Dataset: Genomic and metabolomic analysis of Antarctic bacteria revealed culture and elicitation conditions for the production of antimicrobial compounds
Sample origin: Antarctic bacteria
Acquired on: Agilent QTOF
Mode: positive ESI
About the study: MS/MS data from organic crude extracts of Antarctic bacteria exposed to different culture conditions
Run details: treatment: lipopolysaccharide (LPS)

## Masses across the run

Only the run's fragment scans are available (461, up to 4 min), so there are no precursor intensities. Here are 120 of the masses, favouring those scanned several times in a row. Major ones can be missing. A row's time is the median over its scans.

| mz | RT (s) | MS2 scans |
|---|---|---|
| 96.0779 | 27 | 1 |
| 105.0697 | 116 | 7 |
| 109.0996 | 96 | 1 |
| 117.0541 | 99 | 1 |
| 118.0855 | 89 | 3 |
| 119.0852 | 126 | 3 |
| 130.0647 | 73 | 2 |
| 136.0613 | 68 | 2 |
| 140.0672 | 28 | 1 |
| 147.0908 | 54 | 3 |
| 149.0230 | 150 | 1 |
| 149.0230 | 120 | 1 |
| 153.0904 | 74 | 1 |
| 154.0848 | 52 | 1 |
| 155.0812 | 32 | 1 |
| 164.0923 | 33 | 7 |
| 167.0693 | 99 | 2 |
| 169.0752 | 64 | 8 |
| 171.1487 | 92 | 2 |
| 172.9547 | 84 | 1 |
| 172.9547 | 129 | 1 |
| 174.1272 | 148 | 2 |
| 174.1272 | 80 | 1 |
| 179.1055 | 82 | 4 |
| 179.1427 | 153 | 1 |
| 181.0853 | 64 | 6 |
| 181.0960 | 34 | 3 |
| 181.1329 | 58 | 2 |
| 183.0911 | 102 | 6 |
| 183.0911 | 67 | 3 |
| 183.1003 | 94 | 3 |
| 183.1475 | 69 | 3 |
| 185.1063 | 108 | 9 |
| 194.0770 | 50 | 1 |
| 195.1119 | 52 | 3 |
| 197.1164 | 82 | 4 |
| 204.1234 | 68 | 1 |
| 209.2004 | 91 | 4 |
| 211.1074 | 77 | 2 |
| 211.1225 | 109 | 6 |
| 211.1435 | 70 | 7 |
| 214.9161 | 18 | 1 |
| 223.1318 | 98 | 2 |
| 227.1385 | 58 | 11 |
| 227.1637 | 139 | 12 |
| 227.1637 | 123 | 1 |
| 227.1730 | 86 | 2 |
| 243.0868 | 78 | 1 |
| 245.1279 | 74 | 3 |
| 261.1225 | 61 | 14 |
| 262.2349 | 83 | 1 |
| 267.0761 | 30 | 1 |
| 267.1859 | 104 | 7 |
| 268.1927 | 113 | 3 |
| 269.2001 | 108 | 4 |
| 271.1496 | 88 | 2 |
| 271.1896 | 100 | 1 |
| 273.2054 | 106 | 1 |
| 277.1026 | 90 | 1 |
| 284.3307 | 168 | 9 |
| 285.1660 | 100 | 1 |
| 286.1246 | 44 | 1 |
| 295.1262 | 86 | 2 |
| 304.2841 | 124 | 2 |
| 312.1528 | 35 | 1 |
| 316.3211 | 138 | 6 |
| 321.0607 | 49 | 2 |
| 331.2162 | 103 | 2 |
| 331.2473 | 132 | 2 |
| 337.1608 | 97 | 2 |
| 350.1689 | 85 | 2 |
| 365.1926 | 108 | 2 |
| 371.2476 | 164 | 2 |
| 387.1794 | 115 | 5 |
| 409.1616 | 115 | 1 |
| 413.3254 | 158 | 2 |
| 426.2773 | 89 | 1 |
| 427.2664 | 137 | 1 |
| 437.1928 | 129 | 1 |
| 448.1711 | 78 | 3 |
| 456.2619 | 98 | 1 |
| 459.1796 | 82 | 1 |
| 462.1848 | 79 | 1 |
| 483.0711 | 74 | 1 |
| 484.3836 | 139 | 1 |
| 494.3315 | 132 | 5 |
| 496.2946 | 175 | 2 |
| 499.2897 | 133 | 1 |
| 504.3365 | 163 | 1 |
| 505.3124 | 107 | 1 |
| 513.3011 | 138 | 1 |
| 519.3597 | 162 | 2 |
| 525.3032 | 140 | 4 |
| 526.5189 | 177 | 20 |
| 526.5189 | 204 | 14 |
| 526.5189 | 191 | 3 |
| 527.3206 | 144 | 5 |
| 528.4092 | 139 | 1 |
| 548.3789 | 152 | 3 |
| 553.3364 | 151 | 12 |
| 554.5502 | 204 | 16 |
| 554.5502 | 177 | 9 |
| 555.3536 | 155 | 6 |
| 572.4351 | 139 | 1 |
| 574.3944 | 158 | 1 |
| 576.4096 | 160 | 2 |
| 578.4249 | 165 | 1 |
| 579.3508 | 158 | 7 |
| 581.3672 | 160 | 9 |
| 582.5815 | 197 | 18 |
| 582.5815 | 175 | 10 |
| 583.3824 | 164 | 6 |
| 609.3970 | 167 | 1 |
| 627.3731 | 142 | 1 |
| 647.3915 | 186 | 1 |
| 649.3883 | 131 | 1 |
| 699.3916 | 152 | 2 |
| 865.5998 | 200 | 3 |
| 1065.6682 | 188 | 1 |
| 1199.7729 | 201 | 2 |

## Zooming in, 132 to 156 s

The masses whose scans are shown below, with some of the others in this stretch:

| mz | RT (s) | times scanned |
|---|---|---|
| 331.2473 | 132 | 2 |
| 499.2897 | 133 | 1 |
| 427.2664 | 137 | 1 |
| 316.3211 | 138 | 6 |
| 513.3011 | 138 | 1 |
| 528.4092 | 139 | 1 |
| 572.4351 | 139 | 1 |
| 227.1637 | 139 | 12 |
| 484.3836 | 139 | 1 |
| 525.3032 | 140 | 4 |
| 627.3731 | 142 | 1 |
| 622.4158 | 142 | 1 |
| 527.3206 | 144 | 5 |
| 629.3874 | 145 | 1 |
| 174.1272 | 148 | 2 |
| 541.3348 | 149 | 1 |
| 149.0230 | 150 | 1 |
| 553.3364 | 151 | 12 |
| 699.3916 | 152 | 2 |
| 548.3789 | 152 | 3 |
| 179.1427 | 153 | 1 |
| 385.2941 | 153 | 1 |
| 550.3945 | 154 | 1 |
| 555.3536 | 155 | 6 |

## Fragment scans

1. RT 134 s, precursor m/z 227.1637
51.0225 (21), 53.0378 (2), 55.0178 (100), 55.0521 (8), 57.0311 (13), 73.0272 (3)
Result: C13H23O3+; most likely C13H22O3 as [M+H]+. No structure assigned.
Assigned peaks: 55.0178 = C3H3O+ loss of C10H20O2; 51.0225 = C4H3+ loss of C9H20O3
Ranked candidates for C13H22O3 [M+H]+: 8-ethenoxyoctyl prop-2-enoate, C=COCCCCCCCCOC(=O)C=C, p=0.12; other, p=0.88

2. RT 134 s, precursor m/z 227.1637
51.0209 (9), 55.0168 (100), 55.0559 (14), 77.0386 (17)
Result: C13H23O3+; most likely C13H22O3 as [M+H]+. No structure assigned.
Assigned peaks: 77.0386 = C6H5+; 55.0168 = C3H3O+ loss of C10H20O2
Ranked candidates for C13H22O3 [M+H]+: 8-ethenoxyoctyl prop-2-enoate, C=COCCCCCCCCOC(=O)C=C, p=0.12; other, p=0.88

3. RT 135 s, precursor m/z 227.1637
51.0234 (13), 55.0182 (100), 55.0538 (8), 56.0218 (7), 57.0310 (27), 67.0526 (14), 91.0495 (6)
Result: C13H23O3+; most likely C13H22O3 as [M+H]+. No structure assigned.
Assigned peaks: 67.0526 = C5H7+ loss of C8H16O3; 55.0538 = C4H7+ loss of C9H16O3; 55.0182 = C3H3O+ loss of C10H20O2; 51.0234 = C4H3+ loss of C9H20O3
Ranked candidates for C13H22O3 [M+H]+: 8-ethenoxyoctyl prop-2-enoate, C=COCCCCCCCCOC(=O)C=C, p=0.12; other, p=0.88

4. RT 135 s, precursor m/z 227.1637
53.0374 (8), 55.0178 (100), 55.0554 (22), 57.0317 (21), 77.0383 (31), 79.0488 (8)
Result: C13H23O3+; most likely C13H22O3 as [M+H]+. No structure assigned.
Assigned peaks: 77.0383 = C6H5+; 57.0317 = C3H5O+ loss of C10H18O2; 55.0554 = C4H7+ loss of C9H16O3; 55.0178 = C3H3O+ loss of C10H20O2; 53.0374 = C4H5+ loss of C9H18O3
Ranked candidates for C13H22O3 [M+H]+: 8-ethenoxyoctyl prop-2-enoate, C=COCCCCCCCCOC(=O)C=C, p=0.12; other, p=0.88

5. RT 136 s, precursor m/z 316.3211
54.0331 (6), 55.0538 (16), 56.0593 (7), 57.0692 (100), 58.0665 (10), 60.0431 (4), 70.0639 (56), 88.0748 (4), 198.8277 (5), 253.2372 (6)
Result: Tentatively 2-[2-hydroxyethyl(pentadecyl)amino]ethanol, CCCCCCCCCCCCCCCN(CCO)CCO or a related isomer (C19H41NO2, [M+H]+).
Assigned peaks: 88.0748 = C4H10NO+; 70.0639 = C4H8N+; 58.0665 = C3H8N+; 57.0692 = C4H9+; 55.0538 = C4H7+; 54.0331 = C3H4N+

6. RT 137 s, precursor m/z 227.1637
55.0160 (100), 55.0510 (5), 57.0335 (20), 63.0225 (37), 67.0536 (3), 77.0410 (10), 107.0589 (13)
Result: Ion formula C13H23O3+; adduct and structure open.
Assigned peaks: 63.0225 = C5H3+; 57.0335 = C3H5O+ loss of C10H18O2; 55.0160 = C3H3O+ loss of C10H20O2

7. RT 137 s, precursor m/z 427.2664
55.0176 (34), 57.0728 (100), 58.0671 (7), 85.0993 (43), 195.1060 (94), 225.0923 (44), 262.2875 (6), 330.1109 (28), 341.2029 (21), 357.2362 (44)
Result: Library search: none. Formula: undetermined. By mass alone: 85.0993 C6H13+, 55.0176 C3H3O+.

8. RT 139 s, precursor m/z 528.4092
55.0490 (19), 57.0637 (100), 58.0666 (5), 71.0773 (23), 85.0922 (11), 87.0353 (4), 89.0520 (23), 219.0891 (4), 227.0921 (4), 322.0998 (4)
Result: Ion formula probably C26H58NO9+. This scan alone may not settle the call. Much of the strong signal is not assigned to this ion.

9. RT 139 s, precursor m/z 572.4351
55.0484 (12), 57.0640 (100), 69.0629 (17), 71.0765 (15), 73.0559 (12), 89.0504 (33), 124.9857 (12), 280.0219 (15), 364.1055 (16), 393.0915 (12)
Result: Ion formula C28H62NO10+; adduct and structure open. This scan alone may not settle the call. Much of the strong signal is not assigned to this ion.

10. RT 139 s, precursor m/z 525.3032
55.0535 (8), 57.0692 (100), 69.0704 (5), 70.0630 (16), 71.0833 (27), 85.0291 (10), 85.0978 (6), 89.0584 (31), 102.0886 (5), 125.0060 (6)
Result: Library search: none. Formula: undetermined. By mass alone: 89.0584 C4H9O2+, 85.0291 C4H5O2+, 69.0704 C5H9+, 57.0692 C4H9+, 55.0535 C4H7+.

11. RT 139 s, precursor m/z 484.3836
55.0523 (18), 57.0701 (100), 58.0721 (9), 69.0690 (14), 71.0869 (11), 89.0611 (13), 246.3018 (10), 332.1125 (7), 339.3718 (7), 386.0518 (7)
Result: C24H54NO8+; most likely C24H50O8 as [M+NH4]+. No structure assigned. This scan alone may not settle the call.
Assigned peaks: 71.0869 = C5H11+; 69.0690 = C5H9+; 57.0701 = C4H9+
Ranked candidates for C24H50O8 [M+NH4]+: CCCCCCCCCCOCCOCCOCCOCCOCCOCCOCCO, p=0.39; other, p=0.61

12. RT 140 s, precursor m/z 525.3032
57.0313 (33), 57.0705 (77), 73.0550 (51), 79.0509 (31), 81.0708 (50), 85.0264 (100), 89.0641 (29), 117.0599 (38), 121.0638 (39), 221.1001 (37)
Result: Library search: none. Formula: undetermined. By mass alone: 81.0708 C6H9+, 57.0705 C4H9+.

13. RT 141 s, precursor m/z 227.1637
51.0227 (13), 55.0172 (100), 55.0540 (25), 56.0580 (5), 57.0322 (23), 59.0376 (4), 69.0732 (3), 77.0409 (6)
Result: C13H23O3+; most likely C13H22O3 as [M+H]+. No structure assigned.
Assigned peaks: 57.0322 = C3H5O+ loss of C10H18O2; 55.0540 = C4H7+ loss of C9H16O3; 55.0172 = C3H3O+ loss of C10H20O2; 51.0227 = C4H3+ loss of C9H20O3
Ranked candidates for C13H22O3 [M+H]+: 8-ethenoxyoctyl prop-2-enoate, C=COCCCCCCCCOC(=O)C=C, p=0.12; other, p=0.88

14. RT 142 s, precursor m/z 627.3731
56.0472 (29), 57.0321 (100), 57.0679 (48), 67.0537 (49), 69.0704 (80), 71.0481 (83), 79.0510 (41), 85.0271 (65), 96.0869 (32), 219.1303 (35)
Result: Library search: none. Formula: undetermined. By mass alone: 69.0704 C5H9+, 57.0321 C3H5O+.

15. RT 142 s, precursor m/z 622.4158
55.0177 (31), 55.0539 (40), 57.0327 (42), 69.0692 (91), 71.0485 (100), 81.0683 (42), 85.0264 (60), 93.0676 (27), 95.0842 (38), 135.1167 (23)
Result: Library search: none. Formula: undetermined. By mass alone: 135.1167 C10H15+, 69.0692 C5H9+, 57.0327 C3H5O+, 55.0539 C4H7+, 55.0177 C3H3O+.

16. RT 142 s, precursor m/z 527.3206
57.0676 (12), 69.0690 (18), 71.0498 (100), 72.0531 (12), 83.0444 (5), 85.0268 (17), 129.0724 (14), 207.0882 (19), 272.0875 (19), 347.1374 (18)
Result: C26H48NaO9+; most likely C26H48O9 as [M+Na]+. No structure assigned. Another ion of the same compound would help confirm this.
Assigned peaks: 71.0498 = C4H7O+; 69.0690 = C5H9+

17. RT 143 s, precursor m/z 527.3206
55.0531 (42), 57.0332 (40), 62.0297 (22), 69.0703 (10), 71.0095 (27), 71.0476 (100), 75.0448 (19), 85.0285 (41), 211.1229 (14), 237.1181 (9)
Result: C26H48NaO9+; most likely C26H48O9 as [M+Na]+. No structure assigned. Another ion of the same compound would help confirm this.
Assigned peaks: 85.0285 = C4H5O2+; 75.0448 = C3H7O2+; 71.0476 = C4H7O+; 71.0095 = CH4NaO2+; 69.0703 = C5H9+; 57.0332 = C3H5O+; 55.0531 = C4H7+

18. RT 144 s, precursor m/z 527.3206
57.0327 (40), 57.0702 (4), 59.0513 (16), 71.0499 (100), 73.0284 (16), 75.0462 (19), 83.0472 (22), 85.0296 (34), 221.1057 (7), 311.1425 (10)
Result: C26H48NaO9+; most likely C26H48O9 as [M+Na]+. No structure assigned. Another ion of the same compound would help confirm this.
Assigned peaks: 311.1425 = C14H24NaO6+; 85.0296 = C4H5O2+; 73.0284 = C3H5O2+; 71.0499 = C4H7O+; 57.0702 = C4H9+; 57.0327 = C3H5O+

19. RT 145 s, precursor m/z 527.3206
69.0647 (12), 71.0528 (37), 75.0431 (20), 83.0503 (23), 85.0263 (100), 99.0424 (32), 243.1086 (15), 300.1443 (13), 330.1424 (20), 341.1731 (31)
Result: C26H48NaO9+; most likely C26H48O9 as [M+Na]+. No structure assigned. Another ion of the same compound would help confirm this.
Assigned peaks: 243.1086 = C8H19O8+; 85.0263 = C2H6NaO2+; 83.0503 = C5H7O+; 75.0431 = C3H7O2+

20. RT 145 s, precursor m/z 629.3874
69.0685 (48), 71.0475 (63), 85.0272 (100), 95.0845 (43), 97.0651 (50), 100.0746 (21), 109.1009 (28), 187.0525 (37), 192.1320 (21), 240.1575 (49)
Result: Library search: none. Formula: undetermined. By mass alone: 109.1009 C8H13+, 69.0685 C5H9+.

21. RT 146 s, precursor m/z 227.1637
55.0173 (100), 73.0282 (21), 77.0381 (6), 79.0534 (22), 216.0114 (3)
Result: C13H23O3+; most likely C13H22O3 as [M+H]+. No structure assigned.
Assigned peaks: 79.0534 = C6H7+ loss of C7H16O3; 77.0381 = C6H5+; 73.0282 = C3H5O2+ loss of C10H18O; 55.0173 = C3H3O+ loss of C10H20O2
Ranked candidates for C13H22O3 [M+H]+: CC(C)=CCCC(=CCC1OCCO1)CO (in silico), p=0.10; (2-butoxycyclohexyl) prop-2-enoate, C=CC(=O)OC1CCCCC1OCCCC, p=0.05; other, p=0.85

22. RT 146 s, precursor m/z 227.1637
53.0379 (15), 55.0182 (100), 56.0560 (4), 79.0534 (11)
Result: C13H23O3+; most likely C13H22O3 as [M+H]+. No structure assigned.
Assigned peaks: 79.0534 = C6H7+ loss of C7H16O3; 55.0182 = C3H3O+ loss of C10H20O2; 53.0379 = C4H5+ loss of C9H18O3
Ranked candidates for C13H22O3 [M+H]+: Harzianumol D, CC=CCCC(=O)C(O)C(O)CCC=CC, p=0.15; 2-[2-(oxolan-2-yl)ethyl]-1,6-dioxaspiro[4.4]nonane, C1COC(CCC2CCC3(CCCO3)O2)C1, p=0.06; 1,5-bis(oxolan-2-yl)pentan-3-one, O=C(CCC1CCCO1)CCC1CCCO1, p=0.03; other, p=0.76

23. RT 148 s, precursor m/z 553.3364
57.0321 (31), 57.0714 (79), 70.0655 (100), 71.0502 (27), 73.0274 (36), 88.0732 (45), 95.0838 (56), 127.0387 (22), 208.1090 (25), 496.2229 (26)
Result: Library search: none. Formula: undetermined. By mass alone: 73.0274 C3H5O2+, 71.0502 C4H7O+, 70.0655 C4H8N+, 57.0321 C3H5O+.

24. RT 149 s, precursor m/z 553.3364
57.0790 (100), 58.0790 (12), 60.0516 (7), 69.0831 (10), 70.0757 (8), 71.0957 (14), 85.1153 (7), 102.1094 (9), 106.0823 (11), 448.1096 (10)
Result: Ion formula probably C28H50NaO9+. Another ion of the same compound would help confirm this. Much of the strong signal is not assigned to this ion.

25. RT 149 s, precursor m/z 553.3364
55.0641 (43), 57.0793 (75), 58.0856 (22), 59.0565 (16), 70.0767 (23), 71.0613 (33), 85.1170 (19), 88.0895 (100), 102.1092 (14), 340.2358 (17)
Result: Ion formula probably C28H50NaO9+. Another ion of the same compound would help confirm this. Much of the strong signal is not assigned to this ion.

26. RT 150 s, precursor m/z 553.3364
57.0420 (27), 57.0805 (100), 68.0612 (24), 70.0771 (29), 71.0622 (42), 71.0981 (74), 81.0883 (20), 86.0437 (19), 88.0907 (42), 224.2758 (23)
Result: Ion formula probably C28H50NaO9+. Another ion of the same compound would help confirm this. Much of the strong signal is not assigned to this ion.

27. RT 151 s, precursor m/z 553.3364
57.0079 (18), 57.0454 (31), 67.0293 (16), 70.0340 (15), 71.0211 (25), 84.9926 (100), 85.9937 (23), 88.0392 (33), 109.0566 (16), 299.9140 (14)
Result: Ion formula probably C28H50NaO9+. Another ion of the same compound would help confirm this. Much of the strong signal is not assigned to this ion.

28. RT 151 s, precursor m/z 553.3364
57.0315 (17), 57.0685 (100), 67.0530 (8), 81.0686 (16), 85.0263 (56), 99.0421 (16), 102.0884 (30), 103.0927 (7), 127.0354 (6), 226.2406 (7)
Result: Ion formula probably C28H50NaO9+. Another ion of the same compound would help confirm this.
Assigned peaks: 127.0354 = C4H8NaO3+; 85.0263 = C2H6NaO2+; 57.0685 = C4H9+

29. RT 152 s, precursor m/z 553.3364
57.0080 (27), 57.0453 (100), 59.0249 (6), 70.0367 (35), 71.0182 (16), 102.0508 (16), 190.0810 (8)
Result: Ion formula probably C28H50NaO9+. Another ion of the same compound would help confirm this. Much of the strong signal is not assigned to this ion.

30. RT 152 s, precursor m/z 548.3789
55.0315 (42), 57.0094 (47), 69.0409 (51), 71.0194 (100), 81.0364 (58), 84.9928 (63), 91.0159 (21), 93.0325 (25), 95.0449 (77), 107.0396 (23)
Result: Ion formula probably C28H54NO9+. This scan alone may not settle the call. Much of the strong signal is not assigned to this ion.

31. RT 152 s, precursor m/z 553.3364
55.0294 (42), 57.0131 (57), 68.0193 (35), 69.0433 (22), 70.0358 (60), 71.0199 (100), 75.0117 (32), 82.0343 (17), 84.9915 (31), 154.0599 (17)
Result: Ion formula probably C28H50NaO9+. Another ion of the same compound would help confirm this. Much of the strong signal is not assigned to this ion.

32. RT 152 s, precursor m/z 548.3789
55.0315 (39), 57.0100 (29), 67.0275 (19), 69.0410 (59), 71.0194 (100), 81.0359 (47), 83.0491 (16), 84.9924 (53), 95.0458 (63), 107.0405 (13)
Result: Ion formula probably C28H54NO9+. This scan alone may not settle the call. Much of the strong signal is not assigned to this ion.

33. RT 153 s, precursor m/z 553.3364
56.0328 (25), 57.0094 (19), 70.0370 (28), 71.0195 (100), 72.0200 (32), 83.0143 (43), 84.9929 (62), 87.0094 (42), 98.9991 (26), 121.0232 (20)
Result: Ion formula probably C28H50NaO9+. Another ion of the same compound would help confirm this. Much of the strong signal is not assigned to this ion.

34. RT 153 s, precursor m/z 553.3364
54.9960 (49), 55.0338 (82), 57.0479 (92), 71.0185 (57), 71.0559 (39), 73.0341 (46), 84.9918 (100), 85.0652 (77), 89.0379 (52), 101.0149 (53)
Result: Ion formula probably C28H50NaO9+. Another ion of the same compound would help confirm this. Much of the strong signal is not assigned to this ion.

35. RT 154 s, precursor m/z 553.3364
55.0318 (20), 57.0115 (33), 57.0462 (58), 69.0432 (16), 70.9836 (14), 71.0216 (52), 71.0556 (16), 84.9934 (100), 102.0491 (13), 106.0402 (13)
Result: Ion formula probably C28H50NaO9+. Another ion of the same compound would help confirm this. Much of the strong signal is not assigned to this ion.

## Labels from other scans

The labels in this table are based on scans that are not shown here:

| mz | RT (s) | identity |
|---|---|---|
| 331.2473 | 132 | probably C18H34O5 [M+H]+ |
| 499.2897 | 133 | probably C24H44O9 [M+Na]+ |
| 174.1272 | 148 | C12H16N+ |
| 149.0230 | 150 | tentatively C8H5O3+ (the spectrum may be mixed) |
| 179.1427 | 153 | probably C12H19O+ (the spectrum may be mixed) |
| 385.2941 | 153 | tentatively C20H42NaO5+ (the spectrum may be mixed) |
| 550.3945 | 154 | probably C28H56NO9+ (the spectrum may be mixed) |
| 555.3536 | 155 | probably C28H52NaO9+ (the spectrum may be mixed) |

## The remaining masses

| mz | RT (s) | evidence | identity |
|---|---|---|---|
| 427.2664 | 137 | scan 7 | unknown |
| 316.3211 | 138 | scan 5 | tentatively 2-[2-hydroxyethyl(pentadecyl)amino]ethanol or an isomer, C19H41NO2 [M+H]+, usually a lab contaminant |
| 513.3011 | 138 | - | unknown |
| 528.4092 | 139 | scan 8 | tentatively C26H58NO9+ (the spectrum may be mixed) |
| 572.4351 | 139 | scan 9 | probably C28H62NO10+ (the spectrum may be mixed) |
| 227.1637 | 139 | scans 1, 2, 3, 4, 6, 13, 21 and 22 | probably C13H22O3 [M+H]+ |
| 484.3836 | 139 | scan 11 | probably C24H50O8 [M+NH4]+ |
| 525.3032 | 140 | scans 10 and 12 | unknown |
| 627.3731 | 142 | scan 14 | unknown |
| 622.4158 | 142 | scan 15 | unknown |
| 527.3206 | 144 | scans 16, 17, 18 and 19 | probably C26H48O9 [M+Na]+ |
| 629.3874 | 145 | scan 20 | unknown |
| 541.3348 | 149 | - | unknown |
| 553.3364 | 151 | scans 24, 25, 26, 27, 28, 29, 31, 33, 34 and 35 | tentatively C28H50NaO9+ (the spectrum may be mixed) |
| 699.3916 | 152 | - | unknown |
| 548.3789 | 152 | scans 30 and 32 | tentatively C28H54NO9+ (the spectrum may be mixed) |